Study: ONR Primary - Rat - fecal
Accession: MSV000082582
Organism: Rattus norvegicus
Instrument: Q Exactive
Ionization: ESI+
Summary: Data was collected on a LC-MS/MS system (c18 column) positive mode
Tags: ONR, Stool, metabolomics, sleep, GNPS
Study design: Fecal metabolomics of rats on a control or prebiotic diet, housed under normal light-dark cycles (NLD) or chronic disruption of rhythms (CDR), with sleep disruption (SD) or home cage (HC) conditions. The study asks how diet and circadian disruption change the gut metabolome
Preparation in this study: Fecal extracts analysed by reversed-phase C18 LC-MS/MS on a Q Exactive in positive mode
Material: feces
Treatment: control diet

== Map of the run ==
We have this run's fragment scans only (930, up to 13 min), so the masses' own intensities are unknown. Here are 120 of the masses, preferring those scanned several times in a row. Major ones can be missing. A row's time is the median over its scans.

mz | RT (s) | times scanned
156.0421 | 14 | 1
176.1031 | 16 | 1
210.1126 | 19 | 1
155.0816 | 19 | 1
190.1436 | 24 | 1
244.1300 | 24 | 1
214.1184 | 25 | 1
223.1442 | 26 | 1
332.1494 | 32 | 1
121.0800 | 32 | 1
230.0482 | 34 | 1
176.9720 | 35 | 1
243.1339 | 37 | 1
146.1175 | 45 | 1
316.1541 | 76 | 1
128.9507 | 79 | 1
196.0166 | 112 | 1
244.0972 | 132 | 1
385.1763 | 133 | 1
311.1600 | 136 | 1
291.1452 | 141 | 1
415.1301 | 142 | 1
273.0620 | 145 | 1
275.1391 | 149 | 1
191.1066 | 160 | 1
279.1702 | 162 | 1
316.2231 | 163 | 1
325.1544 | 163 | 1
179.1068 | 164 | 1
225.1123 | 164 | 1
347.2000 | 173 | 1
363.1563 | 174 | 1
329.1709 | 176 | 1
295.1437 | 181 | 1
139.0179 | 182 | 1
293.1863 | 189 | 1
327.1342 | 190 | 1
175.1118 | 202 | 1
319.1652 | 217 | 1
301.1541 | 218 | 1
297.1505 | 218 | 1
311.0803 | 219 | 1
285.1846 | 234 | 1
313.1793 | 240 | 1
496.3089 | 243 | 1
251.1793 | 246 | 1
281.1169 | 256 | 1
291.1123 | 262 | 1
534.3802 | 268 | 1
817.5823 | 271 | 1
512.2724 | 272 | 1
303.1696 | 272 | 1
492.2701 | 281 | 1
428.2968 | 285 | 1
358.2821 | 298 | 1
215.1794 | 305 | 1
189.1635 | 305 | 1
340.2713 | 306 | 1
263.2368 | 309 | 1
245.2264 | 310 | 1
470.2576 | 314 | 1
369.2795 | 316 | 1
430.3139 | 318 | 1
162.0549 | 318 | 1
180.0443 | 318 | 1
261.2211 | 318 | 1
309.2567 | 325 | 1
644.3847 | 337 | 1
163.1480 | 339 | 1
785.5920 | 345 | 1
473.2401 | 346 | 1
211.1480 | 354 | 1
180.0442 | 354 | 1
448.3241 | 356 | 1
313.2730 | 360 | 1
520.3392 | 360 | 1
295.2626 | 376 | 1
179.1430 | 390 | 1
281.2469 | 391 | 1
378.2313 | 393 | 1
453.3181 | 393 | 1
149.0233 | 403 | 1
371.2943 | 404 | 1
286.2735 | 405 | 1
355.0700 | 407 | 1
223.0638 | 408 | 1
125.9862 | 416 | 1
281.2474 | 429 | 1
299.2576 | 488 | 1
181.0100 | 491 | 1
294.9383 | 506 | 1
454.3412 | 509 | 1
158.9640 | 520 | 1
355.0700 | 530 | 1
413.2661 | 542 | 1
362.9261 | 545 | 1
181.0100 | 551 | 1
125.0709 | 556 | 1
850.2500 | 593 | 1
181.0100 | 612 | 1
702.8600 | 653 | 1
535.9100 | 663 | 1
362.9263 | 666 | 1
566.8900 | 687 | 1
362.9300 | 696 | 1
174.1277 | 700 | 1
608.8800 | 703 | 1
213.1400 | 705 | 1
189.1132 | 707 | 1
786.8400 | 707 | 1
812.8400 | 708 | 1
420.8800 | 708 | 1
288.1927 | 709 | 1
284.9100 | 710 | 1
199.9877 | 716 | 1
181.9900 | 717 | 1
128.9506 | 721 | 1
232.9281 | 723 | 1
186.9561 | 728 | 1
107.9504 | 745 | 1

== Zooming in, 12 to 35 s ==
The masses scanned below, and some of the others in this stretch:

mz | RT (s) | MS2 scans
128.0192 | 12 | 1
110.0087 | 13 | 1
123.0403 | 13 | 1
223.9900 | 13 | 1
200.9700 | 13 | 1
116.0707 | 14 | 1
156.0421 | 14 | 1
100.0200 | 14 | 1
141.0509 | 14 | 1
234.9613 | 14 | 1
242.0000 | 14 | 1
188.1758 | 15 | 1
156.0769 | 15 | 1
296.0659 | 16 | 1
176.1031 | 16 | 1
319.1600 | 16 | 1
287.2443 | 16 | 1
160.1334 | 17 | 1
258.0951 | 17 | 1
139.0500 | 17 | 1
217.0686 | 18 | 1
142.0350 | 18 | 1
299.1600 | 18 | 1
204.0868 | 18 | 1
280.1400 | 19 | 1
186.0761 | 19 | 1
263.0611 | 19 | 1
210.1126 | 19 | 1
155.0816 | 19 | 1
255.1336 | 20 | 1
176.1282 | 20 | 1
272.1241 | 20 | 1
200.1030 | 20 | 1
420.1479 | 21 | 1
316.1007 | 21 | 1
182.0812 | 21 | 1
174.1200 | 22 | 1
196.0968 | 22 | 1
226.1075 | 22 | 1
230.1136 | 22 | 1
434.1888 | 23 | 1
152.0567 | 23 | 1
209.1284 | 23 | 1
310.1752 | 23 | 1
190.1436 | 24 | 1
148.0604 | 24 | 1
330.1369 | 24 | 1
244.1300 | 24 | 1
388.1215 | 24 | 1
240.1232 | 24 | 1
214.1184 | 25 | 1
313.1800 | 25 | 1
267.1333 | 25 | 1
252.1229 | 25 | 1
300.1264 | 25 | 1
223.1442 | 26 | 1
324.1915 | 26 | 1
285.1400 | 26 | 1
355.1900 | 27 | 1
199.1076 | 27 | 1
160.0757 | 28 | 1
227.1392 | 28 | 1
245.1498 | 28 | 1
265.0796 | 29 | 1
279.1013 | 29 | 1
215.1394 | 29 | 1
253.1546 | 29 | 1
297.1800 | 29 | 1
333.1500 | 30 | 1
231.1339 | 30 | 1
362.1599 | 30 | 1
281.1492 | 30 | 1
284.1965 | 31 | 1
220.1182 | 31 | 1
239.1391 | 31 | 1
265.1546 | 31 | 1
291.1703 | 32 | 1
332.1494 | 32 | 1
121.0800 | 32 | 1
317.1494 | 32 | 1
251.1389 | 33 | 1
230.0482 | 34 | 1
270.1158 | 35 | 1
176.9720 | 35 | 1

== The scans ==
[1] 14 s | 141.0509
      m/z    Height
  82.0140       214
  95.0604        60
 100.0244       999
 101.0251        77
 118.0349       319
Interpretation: Probably not a sample metabolite as such: magnesium adduct ion, MgC4H9N2O2+. Estimated probability 0.52.

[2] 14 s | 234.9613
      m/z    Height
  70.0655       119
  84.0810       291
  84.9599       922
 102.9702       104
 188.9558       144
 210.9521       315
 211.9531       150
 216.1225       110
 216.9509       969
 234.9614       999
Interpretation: Likely inorganic or metal-containing ion. This scan alone may not settle the call. Estimated probability 0.78.

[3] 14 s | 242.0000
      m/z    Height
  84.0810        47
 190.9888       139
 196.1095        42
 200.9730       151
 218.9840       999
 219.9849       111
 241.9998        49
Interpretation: Likely inorganic or metal-containing ion. Estimated probability 0.80.

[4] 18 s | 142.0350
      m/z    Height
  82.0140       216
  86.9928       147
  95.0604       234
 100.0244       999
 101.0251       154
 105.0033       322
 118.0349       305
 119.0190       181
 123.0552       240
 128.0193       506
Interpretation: Probably not a sample metabolite as such: magnesium adduct ion, MgC4H8NO3+. Estimated probability 0.70.

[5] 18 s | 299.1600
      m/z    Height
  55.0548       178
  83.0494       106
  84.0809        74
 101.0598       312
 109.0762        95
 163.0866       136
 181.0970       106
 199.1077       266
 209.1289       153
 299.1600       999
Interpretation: Best ion formula, uncertain: C14H23N2O5+. Another ion of the same compound would help confirm this. Estimated probability 0.53.
Peak assignments: 55.0548 = C4H7+; 83.0494 = C5H7O+; 84.0809 = C5H10N+; 101.0598 = C5H9O2+ loss of C9H14N2O3; 109.0762 = C6H9N2+ loss of C8H14O5; 163.0866 = C9H11N2O+ loss of C5H12O4; 181.0970 = C9H13N2O2+ loss of C5H10O3; 199.1077 = C9H15N2O3+ loss of C5H8O2; 209.1289 = C11H17N2O2+ loss of C3H6O3; 299.1600 = C14H23N2O5+ (precursor)

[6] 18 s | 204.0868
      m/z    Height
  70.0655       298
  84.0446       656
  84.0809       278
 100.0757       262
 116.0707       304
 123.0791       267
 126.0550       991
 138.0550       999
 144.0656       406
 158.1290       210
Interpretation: Likely N-acetylglucosamine, CC(=O)NC1C(O)OC(CO)C(O)C1O or a close isomer (C8H15NO6, [M+H-H2O]+). Estimated probability 0.73. Likely class: Organooxygen compounds.
Possible structures for C8H15NO6 [M+H-H2O]+ (probability): N-acetylglucosamine, CC(=O)NC1C(O)OC(CO)C(O)C1O, p=0.42; N-Acetyl-D-Mannosamine, CC(=O)NC(C=O)C(O)C(O)C(O)CO, p=0.05; CC(=O)NC1C(O)C(O)OC(CO)C1O, p=0.04; none of these, p=0.49
Peak assignments: 70.0655 = C4H8N+ loss of C4H6O5; 84.0446 = C4H6NO+ loss of C4H8O4; 84.0809 = C5H10N+ loss of C3H4O5; 100.0757 = C5H10NO+ loss of C3H4O4; 116.0707 = C5H10NO2+ loss of C3H4O3; 126.0550 = C6H8NO2+ loss of C2H6O3; 138.0550 = C7H8NO2+; 144.0656 = C6H10NO3+ loss of C2H4O2

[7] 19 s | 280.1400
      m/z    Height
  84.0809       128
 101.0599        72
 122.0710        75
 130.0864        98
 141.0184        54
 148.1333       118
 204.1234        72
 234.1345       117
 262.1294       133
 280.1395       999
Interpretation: Best ion formula, uncertain: C11H22NO7+. Estimated probability 0.54.
Peak assignments: 84.0809 = C5H10N+ loss of C6H12O7; 101.0599 = C5H9O2+ loss of C6H13NO5; 130.0864 = C6H12NO2+ loss of C5H10O5; 141.0184 = C6H5O4+; 148.1333 = C7H18NO2+ loss of C4H4O5; 204.1234 = C9H18NO4+ loss of C2H4O3; 234.1345 = C10H20NO5+ loss of CH2O2; 262.1294 = C11H20NO6+ loss of H2O; 280.1395 = C11H22NO7+ (precursor)

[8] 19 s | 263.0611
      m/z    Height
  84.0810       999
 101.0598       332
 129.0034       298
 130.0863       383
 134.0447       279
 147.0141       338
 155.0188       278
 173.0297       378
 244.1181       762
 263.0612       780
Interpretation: Unknown.

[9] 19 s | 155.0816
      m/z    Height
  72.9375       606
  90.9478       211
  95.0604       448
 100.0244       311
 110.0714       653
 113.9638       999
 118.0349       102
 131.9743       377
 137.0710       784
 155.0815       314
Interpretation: Likely formula C7H10N2O2 ([M+H]+, ion C7H11N2O2+). Much of the strong signal is not assigned to this ion.

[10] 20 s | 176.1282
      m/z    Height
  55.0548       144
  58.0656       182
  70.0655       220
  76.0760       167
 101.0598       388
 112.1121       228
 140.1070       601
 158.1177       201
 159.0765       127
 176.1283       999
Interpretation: [M+H]+ of C8H17NO3; best candidate, uncertain: 5-(2-hydroxypropylamino)pentanoic acid, CC(O)CNCCCCC(=O)O. Estimated probability 0.62.
Possible structures for C8H17NO3 [M+H]+ (probability): 5-(2-hydroxypropylamino)pentanoic acid, CC(O)CNCCCCC(=O)O, p=0.62; 5-(3-hydroxypropylamino)pentanoic acid, O=C(O)CCCCNCCCO, p=0.09; none of these, p=0.29
Peak assignments: 55.0548 = C4H7+ loss of C4H11NO3; 58.0656 = C3H8N+ loss of C5H10O3; 70.0655 = C4H8N+ loss of C4H10O3; 76.0760 = C3H10NO+ loss of C5H8O2; 101.0598 = C5H9O2+ loss of C3H9NO; 112.1121 = C7H14N+ loss of CH2O2 + H2O; 140.1070 = C8H14NO+ loss of 2 H2O; 158.1177 = C8H16NO2+ loss of H2O; 176.1283 = C8H18NO3+ (precursor)

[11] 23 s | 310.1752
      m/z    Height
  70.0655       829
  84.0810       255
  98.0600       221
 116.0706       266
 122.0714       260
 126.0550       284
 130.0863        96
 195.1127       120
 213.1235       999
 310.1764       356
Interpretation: Likely Pro-Pro-Pro, O=C(O)C1CCCN1C(=O)C1CCCN1C(=O)C1CCCN1 or a close isomer (C15H23N3O4, [M+H]+). Estimated probability 0.77. Likely class: Polypeptides.
Peak assignments: 70.0655 = C4H8N+; 84.0810 = C5H10N+; 98.0600 = C5H8NO+; 116.0706 = C5H10NO2+ loss of C10H14N2O2; 122.0714 = C6H8N3+ loss of C9H16O4; 126.0550 = C6H8NO2+ loss of C9H16N2O2; 130.0863 = C6H12NO2+ loss of C9H12N2O2; 195.1127 = C10H15N2O2+ loss of C5H9NO2; 213.1235 = C10H17N2O3+ loss of C5H7NO; 310.1764 = C15H24N3O4+ (precursor)

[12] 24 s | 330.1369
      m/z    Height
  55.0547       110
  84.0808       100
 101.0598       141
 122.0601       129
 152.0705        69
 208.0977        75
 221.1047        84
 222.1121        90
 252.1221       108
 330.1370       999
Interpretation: Candidate ion formulas, none certain: C15H24NO5S+ 0.78. The first would be C15H23NO5S as [M+H]+. If C15H24NO5S+: fragment formulas: 252.1221 C13H18NO4+, 222.1121 C12H16NO3+, 208.0977 C11H14NO3+, 152.0705 C8H10NO2+, 122.0601 C7H8NO+, 101.0598 C5H9O2+, 84.0808 C5H10N+, 55.0547 C4H7+.

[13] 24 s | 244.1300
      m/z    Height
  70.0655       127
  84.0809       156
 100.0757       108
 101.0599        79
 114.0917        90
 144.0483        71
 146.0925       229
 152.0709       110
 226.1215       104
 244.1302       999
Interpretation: Best ion formula, uncertain: C10H18N3O4+. This scan alone may not settle the call. Estimated probability 0.70.
Peak assignments: 70.0655 = C4H8N+ loss of C6H10N2O4; 84.0809 = C5H10N+ loss of C5H8N2O4; 100.0757 = C5H10NO+ loss of C5H8N2O3; 101.0599 = C5H9O2+ loss of C5H9N3O2; 114.0917 = C6H12NO+ loss of C4H6N2O3; 146.0925 = C5H12N3O2+ loss of C5H6O2; 152.0709 = C8H10NO2+ loss of C2H8N2O2; 244.1302 = C10H18N3O4+ (precursor)

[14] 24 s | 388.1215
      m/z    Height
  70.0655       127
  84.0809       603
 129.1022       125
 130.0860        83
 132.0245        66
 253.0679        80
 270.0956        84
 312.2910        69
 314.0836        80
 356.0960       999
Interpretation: Neutral losses: CH4O to 356.0960. Candidate ion formulas, none certain: C20H22NO5S+ 0.71. The first would be C20H21NO5S as [M+H]+. If C20H22NO5S+: peaks explained: 356.0960 C19H18NO4S+, 314.0836 C17H16NO3S+, 270.0956 C16H16NOS+, 253.0679 C16H13OS+, 130.0860 C6H12NO2+, 84.0809 C5H10N+, 70.0655 C4H8N+.

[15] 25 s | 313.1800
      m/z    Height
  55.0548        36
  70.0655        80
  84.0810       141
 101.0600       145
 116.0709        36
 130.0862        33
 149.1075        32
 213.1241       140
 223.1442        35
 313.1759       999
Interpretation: Low-mass fragments fit 149.1075 C9H13N2+, 101.0600 C5H9O2+, 84.0810 C5H10N+, 70.0655 C4H8N+, 55.0548 C4H7+.

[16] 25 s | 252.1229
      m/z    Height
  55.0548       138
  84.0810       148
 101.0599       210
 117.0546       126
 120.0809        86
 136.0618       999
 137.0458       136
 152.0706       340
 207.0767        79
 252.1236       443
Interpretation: Ion formula C13H18NO4+; adduct and structure open.

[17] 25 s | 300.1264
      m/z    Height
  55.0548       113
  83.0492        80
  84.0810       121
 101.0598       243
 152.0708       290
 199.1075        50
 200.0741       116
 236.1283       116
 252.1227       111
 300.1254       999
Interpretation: Neutral losses: CH4S to 252.1227. Candidate ion formulas, none certain: C14H22NO4S+ 0.82. The first would be C14H21NO4S as [M+H]+. If C14H22NO4S+: assigned product ions: 252.1227 C13H18NO4+, 236.1283 C13H18NO3+, 200.0741 C9H14NO2S+, 152.0708 C8H10NO2+, 101.0598 C5H9O2+, 84.0810 C5H10N+, 83.0492 C5H7O+, 55.0548 C4H7+.

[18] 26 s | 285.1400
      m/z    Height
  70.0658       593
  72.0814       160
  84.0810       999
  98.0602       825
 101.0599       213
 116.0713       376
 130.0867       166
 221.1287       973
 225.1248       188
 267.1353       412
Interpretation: Low-mass fragments fit 130.0867 C6H12NO2+, 116.0713 C5H10NO2+, 98.0602 C5H8NO+, 84.0810 C5H10N+, 72.0814 C4H10N+, 70.0658 C4H8N+.

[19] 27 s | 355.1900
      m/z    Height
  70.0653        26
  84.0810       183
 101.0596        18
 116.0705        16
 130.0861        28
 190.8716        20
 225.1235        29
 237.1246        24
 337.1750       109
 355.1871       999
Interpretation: Low-mass fragments fit 116.0705 C5H10NO2+, 84.0810 C5H10N+, 70.0653 C4H8N+.

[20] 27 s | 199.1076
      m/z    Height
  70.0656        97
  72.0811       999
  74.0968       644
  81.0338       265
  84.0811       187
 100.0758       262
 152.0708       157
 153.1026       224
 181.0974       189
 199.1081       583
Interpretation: Ion formula C9H15N2O3+; adduct and structure open. Estimated probability 0.99.
Peak assignments: 70.0656 = C4H8N+ loss of C5H7NO3; 72.0811 = C4H10N+ loss of C5H5NO3; 74.0968 = C4H12N+ loss of C5H3NO3; 81.0338 = C5H5O+ loss of C4H10N2O2; 84.0811 = C5H10N+ loss of C4H5NO3; 100.0758 = C5H10NO+ loss of C4H5NO2; 152.0708 = C8H10NO2+ loss of CH5NO; 153.1026 = C8H13N2O+ loss of CH2O2; 181.0974 = C9H13N2O2+ loss of H2O; 199.1081 = C9H15N2O3+ (precursor)

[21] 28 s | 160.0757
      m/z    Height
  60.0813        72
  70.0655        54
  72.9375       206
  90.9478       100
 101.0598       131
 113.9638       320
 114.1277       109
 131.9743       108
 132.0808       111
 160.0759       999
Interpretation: Best ion formula, uncertain: C10H10NO+.

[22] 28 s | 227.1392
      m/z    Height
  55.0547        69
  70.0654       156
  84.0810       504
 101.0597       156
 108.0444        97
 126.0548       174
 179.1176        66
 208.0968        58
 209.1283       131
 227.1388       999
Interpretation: Ion formula C11H19N2O3+; adduct and structure open. Estimated probability 0.98.
Peak assignments: 55.0547 = C4H7+ loss of C7H12N2O3; 70.0654 = C4H8N+ loss of C7H11NO3; 84.0810 = C5H10N+ loss of C6H9NO3; 101.0597 = C5H9O2+ loss of C6H10N2O; 108.0444 = C6H6NO+ loss of C5H13NO2; 126.0548 = C6H8NO2+ loss of C5H11NO; 179.1176 = C10H15N2O+ loss of CH4O2; 209.1283 = C11H17N2O2+ loss of H2O; 227.1388 = C11H19N2O3+ (precursor)

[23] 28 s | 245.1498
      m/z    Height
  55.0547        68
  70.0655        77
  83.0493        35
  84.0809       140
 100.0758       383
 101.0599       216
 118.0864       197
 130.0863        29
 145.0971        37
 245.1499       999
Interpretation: Ion formula C11H21N2O4+; adduct and structure open. Estimated probability 1.00. Likely class: Carboxylic acids and derivatives.
Peak assignments: 55.0547 = C4H7+ loss of C7H14N2O4; 70.0655 = C4H8N+ loss of C7H13NO4; 83.0493 = C5H7O+ loss of C6H14N2O3; 84.0809 = C5H10N+ loss of C6H11NO4; 100.0758 = C5H10NO+ loss of C6H11NO3; 101.0599 = C5H9O2+ loss of C6H12N2O2; 118.0864 = C5H12NO2+ loss of C6H9NO2; 130.0863 = C6H12NO2+ loss of C5H9NO2; 145.0971 = C6H13N2O2+ loss of C5H8O2; 245.1499 = C11H21N2O4+ (precursor)

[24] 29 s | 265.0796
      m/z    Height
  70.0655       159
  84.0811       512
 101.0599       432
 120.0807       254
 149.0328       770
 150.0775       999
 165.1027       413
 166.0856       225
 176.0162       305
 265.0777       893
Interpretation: Ion formula C10H14N2NaO5+; adduct and structure open. Estimated probability 0.96. Likely class: Pyrimidine nucleosides.
Peak assignments: 70.0655 = C4H8N+ loss of C6H6NNaO5; 84.0811 = C5H10N+ loss of C5H4NNaO5; 101.0599 = C5H9O2+ loss of C5H5N2NaO3; 120.0807 = C8H10N+ loss of C2H4NNaO5; 149.0328 = C5H6N2NaO2+ loss of C5H8O3; 166.0856 = C9H12NO2+ loss of CH2NNaO3; 265.0777 = C10H14N2NaO5+ (precursor)

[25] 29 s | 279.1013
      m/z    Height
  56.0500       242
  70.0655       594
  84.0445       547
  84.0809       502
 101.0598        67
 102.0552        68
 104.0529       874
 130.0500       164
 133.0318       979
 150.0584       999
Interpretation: C10H18N2O5S, [M+H]+: gamma-Glutamylmethionine or an isomer (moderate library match). CSCCC(NC(=O)CCC(N)C(=O)O)C(=O)O. (Organic acids and derivatives > Carboxylic acids and derivatives).
Peak assignments: 56.0500 = C3H6N+; 84.0445 = C4H6NO+ loss of C6H13NO4S; 102.0552 = C4H8NO2+ loss of C6H11NO3S; 104.0529 = C4H10NS+ loss of C6H9NO5; 130.0500 = C5H8NO3+ loss of C5H11NO2S; 133.0318 = C5H9O2S+ loss of C5H10N2O3; 150.0584 = C5H12NO2S+ loss of C5H7NO3

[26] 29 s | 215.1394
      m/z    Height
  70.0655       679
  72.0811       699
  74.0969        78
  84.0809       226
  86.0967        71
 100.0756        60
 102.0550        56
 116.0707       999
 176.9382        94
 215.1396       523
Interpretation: Ion formula C10H19N2O3+; adduct and structure open. Estimated probability 1.00. Likely class: Carboxylic acids and derivatives.
Peak assignments: 70.0655 = C4H8N+ loss of C6H11NO3; 72.0811 = C4H10N+ loss of C6H9NO3; 74.0969 = C4H12N+ loss of C6H7NO3; 84.0809 = C5H10N+ loss of C5H9NO3; 86.0967 = C5H12N+ loss of C5H7NO3; 100.0756 = C5H10NO+ loss of C5H9NO2; 102.0550 = C4H8NO2+ loss of C6H11NO; 116.0707 = C5H10NO2+ loss of C5H9NO; 215.1396 = C10H19N2O3+ (precursor)

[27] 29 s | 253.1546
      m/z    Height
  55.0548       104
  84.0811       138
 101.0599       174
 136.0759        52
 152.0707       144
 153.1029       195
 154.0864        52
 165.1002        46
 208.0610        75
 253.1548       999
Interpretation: Best ion formula, uncertain: C13H21N2O3+. This scan alone may not settle the call. Estimated probability 0.75.
Peak assignments: 55.0548 = C4H7+ loss of C9H14N2O3; 84.0811 = C5H10N+ loss of C8H11NO3; 101.0599 = C5H9O2+ loss of C8H12N2O; 136.0759 = C8H10NO+ loss of C5H11NO2; 152.0707 = C8H10NO2+ loss of C5H11NO; 153.1029 = C8H13N2O+ loss of C5H8O2; 154.0864 = C8H12NO2+ loss of C5H9NO; 253.1548 = C13H21N2O3+ (precursor)

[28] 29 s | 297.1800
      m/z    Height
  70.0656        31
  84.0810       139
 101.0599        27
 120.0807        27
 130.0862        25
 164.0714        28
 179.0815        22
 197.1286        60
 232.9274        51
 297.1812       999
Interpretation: Best ion formula, uncertain: C15H25N2O4+. The call may need more than this one scan. Estimated probability 0.56.
Peak assignments: 70.0656 = C4H8N+; 84.0810 = C5H10N+; 101.0599 = C5H9O2+ loss of C10H16N2O2; 120.0807 = C8H10N+ loss of C7H15NO4; 130.0862 = C6H12NO2+ loss of C9H13NO2; 164.0714 = C9H10NO2+ loss of C6H15NO2; 179.0815 = C9H11N2O2+ loss of C6H14O2; 197.1286 = C10H17N2O2+ loss of C5H8O2; 297.1812 = C15H25N2O4+ (precursor)

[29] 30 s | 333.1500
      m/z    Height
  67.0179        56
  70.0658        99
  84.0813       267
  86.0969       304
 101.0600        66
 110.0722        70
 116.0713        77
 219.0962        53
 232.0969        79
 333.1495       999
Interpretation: Low-mass fragments fit 116.0713 C5H10NO2+, 101.0600 C5H9O2+, 86.0969 C5H12N+, 84.0813 C5H10N+, 70.0658 C4H8N+, 67.0179 C4H3O+.

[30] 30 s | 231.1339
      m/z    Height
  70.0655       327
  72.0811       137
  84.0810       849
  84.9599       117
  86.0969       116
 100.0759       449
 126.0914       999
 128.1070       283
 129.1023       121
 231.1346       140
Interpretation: Likely N,N'-Diacetyl-lysine, CC(=O)NCCCCC(NC(C)=O)C(=O)O (C10H18N2O4, [M+H]+). Estimated probability 0.73. Likely class: Carboxylic acids and derivatives.
Possible structures for C10H18N2O4 [M+H]+ (probability): N,N'-Diacetyl-lysine, CC(=O)NCCCCC(NC(C)=O)C(=O)O, p=0.73; none of these, p=0.27
Peak assignments: 70.0655 = C4H8N+ loss of C6H11NO4; 72.0811 = C4H10N+ loss of C6H9NO4; 84.0810 = C5H10N+ loss of C5H9NO4; 86.0969 = C5H12N+ loss of C5H7NO4; 100.0759 = C5H10NO+ (piece *CCCNC(C)=O); 126.0914 = C7H12NO+ loss of C3H7NO3; 128.1070 = C7H14NO+ loss of C3H5NO3; 129.1023 = C6H13N2O+ loss of C4H6O3; 231.1346 = C10H19N2O4+ (precursor)

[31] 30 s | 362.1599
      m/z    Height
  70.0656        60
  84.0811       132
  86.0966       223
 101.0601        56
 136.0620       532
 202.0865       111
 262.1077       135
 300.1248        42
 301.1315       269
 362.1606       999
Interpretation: Low-mass fragments fit 136.0620 C5H6N5+, 101.0601 C5H9O2+, 86.0966 C5H12N+, 84.0811 C5H10N+, 70.0656 C4H8N+.

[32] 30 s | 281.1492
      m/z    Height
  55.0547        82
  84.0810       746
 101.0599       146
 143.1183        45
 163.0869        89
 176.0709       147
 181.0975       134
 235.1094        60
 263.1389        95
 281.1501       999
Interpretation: Likely formula C14H20N2O4 ([M+H]+, ion C14H21N2O4+). Estimated probability 0.71.
Possible structures for C14H20N2O4 [M+H]+ (probability): 2-(5-aminopentanoylamino)-3-(4-hydroxyphenyl)propanoic acid, NCCCCC(=O)NC(Cc1ccc(O)cc1)C(=O)O, p=0.31; Val-Tyr, CC(C)C(N)C(=O)NC(Cc1ccc(O)cc1)C(=O)O, p=0.08; none of these, p=0.61
Peak assignments: 55.0547 = C4H7+; 84.0810 = C5H10N+ loss of C9H11NO4; 101.0599 = C5H9O2+ loss of C9H12N2O2; 143.1183 = C7H15N2O+ loss of C7H6O3; 163.0869 = C9H11N2O+ loss of C5H10O3; 176.0709 = C10H10NO2+ loss of C4H11NO2; 181.0975 = C9H13N2O2+ loss of C5H8O2; 263.1389 = C14H19N2O3+ loss of H2O; 281.1501 = C14H21N2O4+ (precursor)

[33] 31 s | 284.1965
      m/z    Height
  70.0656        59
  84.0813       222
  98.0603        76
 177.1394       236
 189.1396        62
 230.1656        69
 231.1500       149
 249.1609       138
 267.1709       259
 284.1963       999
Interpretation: Best ion formula, uncertain: C14H26N3O3+. Estimated probability 0.69.
Peak assignments: 70.0656 = C4H8N+; 84.0813 = C5H10N+; 98.0603 = C5H8NO+ loss of C9H18N2O2; 177.1394 = C11H17N2+ loss of C3H9NO3; 189.1396 = C12H17N2+; 230.1656 = C14H20N3+ loss of 3 H2O; 231.1500 = C14H19N2O+ loss of 2 H2O + NH3; 249.1609 = C14H21N2O2+ loss of H2O + NH3; 267.1709 = C14H23N2O3+ loss of NH3; 284.1963 = C14H26N3O3+ (precursor)

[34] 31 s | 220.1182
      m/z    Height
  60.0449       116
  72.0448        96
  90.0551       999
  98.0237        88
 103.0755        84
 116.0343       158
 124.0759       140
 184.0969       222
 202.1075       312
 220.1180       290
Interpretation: C9H17NO5, seen as [M+H]+. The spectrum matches pantothenic acid, CC(C)(CO)C(O)C(=O)NCCC(=O)O (MSI level 2). Class: Organic oxygen compounds / Organooxygen compounds.
Peak assignments: 72.0448 = C3H6NO+ loss of C6H12O4; 90.0551 = C3H8NO2+ loss of C6H10O3; 98.0237 = C4H4NO2+; 103.0755 = C5H11O2+ (piece *C(O)C(C)(C)CO); 116.0343 = C4H6NO3+ (piece *C(=O)NCCC(=O)O); 124.0759 = C7H10NO+; 184.0969 = C9H14NO3+ loss of 2 H2O; 202.1075 = C9H16NO4+ loss of H2O; 220.1180 = C9H18NO5+ (precursor)

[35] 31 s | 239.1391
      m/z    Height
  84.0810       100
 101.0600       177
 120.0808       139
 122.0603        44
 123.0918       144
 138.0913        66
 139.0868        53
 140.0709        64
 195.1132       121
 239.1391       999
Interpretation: Ion formula C12H19N2O3+; adduct and structure open. Estimated probability 0.97.
Peak assignments: 84.0810 = C5H10N+ loss of C7H9NO3; 101.0600 = C5H9O2+ loss of C7H10N2O; 120.0808 = C8H10N+ loss of C4H9NO3; 122.0603 = C7H8NO+ loss of C5H11NO2; 123.0918 = C7H11N2+ loss of C5H8O3; 138.0913 = C8H12NO+ loss of C4H7NO2; 139.0868 = C7H11N2O+ loss of C5H8O2; 140.0709 = C7H10NO2+ loss of C5H9NO; 195.1132 = C10H15N2O2+ loss of C2H4O; 239.1391 = C12H19N2O3+ (precursor)

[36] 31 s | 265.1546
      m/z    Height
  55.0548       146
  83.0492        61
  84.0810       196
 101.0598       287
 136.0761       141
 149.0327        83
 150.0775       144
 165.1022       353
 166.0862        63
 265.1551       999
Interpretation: Ion formula C14H21N2O3+; adduct and structure open. Estimated probability 0.96.
Peak assignments: 55.0548 = C4H7+; 83.0492 = C5H7O+ loss of C9H14N2O2; 84.0810 = C5H10N+ loss of C9H11NO3; 101.0598 = C5H9O2+ loss of C9H12N2O; 136.0761 = C8H10NO+ loss of C6H11NO2; 165.1022 = C9H13N2O+ loss of C5H8O2; 166.0862 = C9H12NO2+ loss of C5H9NO; 265.1551 = C14H21N2O3+ (precursor)

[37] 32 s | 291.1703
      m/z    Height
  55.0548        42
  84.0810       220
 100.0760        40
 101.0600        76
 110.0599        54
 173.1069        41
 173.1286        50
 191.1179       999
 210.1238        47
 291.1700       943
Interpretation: Best ion formula, uncertain: C16H23N2O3+. Estimated probability 0.65.
Peak assignments: 55.0548 = C4H7+; 84.0810 = C5H10N+; 101.0600 = C5H9O2+ loss of C11H14N2O; 110.0599 = C6H8NO+ loss of C10H15NO2; 173.1069 = C11H13N2+ loss of C5H10O3; 173.1286 = C8H17N2O2+ loss of C8H6O; 191.1179 = C11H15N2O+ loss of C5H8O2; 291.1700 = C16H23N2O3+ (precursor)

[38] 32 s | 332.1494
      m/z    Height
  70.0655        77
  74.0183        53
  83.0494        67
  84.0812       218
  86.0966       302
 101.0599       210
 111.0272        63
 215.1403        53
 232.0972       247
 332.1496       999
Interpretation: Best ion formula, uncertain: C18H22NO5+. Another ion of the same compound would help confirm this. Estimated probability 0.84.
Peak assignments: 83.0494 = C5H7O+; 101.0599 = C5H9O2+; 232.0972 = C13H14NO3+ loss of C5H8O2; 332.1496 = C18H22NO5+ (precursor)

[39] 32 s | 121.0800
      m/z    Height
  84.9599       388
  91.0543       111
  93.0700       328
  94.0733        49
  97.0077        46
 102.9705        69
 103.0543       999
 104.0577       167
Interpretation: Unknown.

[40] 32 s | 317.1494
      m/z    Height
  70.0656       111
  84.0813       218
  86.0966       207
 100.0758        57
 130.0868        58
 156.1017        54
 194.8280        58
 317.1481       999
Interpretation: Best formula C17H20N2O4 as [M+H]+; not identified further.
Peak assignments: 70.0656 = C4H8N+; 84.0813 = C5H10N+; 86.0966 = C5H12N+; 100.0758 = C5H10NO+; 130.0868 = C6H12NO2+ loss of C11H9NO2; 156.1017 = C8H14NO2+ loss of C9H7NO2; 317.1481 = C17H21N2O4+ (precursor)

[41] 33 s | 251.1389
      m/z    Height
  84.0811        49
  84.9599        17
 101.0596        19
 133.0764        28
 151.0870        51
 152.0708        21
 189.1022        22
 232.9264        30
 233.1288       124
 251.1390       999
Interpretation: Ion formula C13H19N2O3+; adduct and structure open. Estimated probability 0.99.
Peak assignments: 84.0811 = C5H10N+ loss of C8H9NO3; 101.0596 = C5H9O2+ loss of C8H10N2O; 133.0764 = C8H9N2+ loss of C5H10O3; 151.0870 = C8H11N2O+ loss of C5H8O2; 152.0708 = C8H10NO2+ loss of C5H9NO; 189.1022 = C11H13N2O+ loss of C2H6O2; 233.1288 = C13H17N2O2+ loss of H2O; 251.1390 = C13H19N2O3+ (precursor)

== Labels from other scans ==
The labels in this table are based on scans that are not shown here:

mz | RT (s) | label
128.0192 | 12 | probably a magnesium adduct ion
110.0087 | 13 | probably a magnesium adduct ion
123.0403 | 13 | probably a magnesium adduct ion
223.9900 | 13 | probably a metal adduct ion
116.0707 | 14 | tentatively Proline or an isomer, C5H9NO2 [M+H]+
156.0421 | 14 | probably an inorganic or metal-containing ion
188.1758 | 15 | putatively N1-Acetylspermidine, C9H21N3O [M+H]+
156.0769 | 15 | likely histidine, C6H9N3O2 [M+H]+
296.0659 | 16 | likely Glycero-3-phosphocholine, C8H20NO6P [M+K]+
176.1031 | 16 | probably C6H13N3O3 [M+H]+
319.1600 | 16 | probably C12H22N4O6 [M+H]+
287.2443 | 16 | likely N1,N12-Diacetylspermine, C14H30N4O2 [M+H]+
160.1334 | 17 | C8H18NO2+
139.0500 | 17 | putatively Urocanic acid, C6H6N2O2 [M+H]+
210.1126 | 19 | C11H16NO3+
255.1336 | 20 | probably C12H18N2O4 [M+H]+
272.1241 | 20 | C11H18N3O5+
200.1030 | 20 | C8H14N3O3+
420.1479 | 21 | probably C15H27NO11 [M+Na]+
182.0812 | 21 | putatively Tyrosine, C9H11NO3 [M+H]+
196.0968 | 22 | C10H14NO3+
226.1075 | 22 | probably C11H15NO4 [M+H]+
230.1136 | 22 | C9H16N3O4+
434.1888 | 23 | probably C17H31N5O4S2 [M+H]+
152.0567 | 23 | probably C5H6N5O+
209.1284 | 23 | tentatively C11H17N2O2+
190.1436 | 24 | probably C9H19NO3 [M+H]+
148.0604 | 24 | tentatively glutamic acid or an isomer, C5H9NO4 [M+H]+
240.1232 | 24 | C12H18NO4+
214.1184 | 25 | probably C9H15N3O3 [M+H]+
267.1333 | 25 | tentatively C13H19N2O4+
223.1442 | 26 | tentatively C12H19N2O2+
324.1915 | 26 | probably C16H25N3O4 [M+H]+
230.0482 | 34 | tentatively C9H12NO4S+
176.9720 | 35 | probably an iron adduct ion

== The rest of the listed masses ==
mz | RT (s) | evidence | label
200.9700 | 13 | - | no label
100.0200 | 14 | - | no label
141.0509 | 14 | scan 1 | probably a magnesium adduct ion
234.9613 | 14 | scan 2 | probably an inorganic or metal-containing ion
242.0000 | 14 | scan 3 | probably an inorganic or metal-containing ion
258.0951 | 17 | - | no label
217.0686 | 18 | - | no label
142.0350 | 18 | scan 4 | probably a magnesium adduct ion
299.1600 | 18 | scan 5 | tentatively C14H23N2O5+
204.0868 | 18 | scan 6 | likely N-acetylglucosamine or an isomer, C8H15NO6 [M+H-H2O]+
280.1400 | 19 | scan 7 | tentatively C11H22NO7+
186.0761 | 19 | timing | probably [M+H-2H2O]+ of the molecule that gives 204.0868 (likely N-acetylglucosamine or an isomer)
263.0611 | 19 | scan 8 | no label
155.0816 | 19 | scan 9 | probably C7H10N2O2 [M+H]+ (the spectrum may be mixed)
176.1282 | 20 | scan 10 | tentatively 5-(2-hydroxypropylamino)pentanoic acid, C8H17NO3 [M+H]+
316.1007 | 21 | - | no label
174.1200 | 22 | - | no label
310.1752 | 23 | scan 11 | likely Pro-Pro-Pro or an isomer, C15H23N3O4 [M+H]+
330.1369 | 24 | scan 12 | no label
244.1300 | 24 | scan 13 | tentatively C10H18N3O4+
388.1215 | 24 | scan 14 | no label
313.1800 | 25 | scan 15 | no label
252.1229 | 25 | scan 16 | probably C13H18NO4+
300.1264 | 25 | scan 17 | no label
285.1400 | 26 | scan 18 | no label
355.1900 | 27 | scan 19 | no label
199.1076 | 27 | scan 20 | C9H15N2O3+
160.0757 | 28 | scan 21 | tentatively C10H10NO+
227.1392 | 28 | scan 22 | C11H19N2O3+
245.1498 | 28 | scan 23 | C11H21N2O4+
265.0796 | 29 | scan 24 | C10H14N2NaO5+
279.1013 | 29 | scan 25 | tentatively gamma-Glutamylmethionine or an isomer, C10H18N2O5S [M+H]+
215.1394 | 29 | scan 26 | C10H19N2O3+
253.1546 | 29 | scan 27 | tentatively C13H21N2O3+
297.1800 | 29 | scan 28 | tentatively C15H25N2O4+
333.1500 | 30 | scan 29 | no label
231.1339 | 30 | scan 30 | likely N,N'-Diacetyl-lysine, C10H18N2O4 [M+H]+
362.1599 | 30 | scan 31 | no label
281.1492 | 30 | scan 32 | probably C14H20N2O4 [M+H]+
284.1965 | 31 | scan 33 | tentatively C14H26N3O3+
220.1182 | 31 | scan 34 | putatively pantothenic acid, C9H17NO5 [M+H]+
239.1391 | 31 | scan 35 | C12H19N2O3+
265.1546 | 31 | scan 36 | C14H21N2O3+
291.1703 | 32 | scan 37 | tentatively C16H23N2O3+
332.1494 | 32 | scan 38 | tentatively C18H22NO5+
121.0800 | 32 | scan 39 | no label
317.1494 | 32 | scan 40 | probably C17H20N2O4 [M+H]+
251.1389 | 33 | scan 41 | C13H19N2O3+
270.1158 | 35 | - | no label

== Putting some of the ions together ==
- At 18 s, 2 masses probably come from one molecule, likely N-acetylglucosamine or an isomer (C8H15NO6): 204.0868 [M+H-H2O]+ and 186.0761 [M+H-2H2O]+.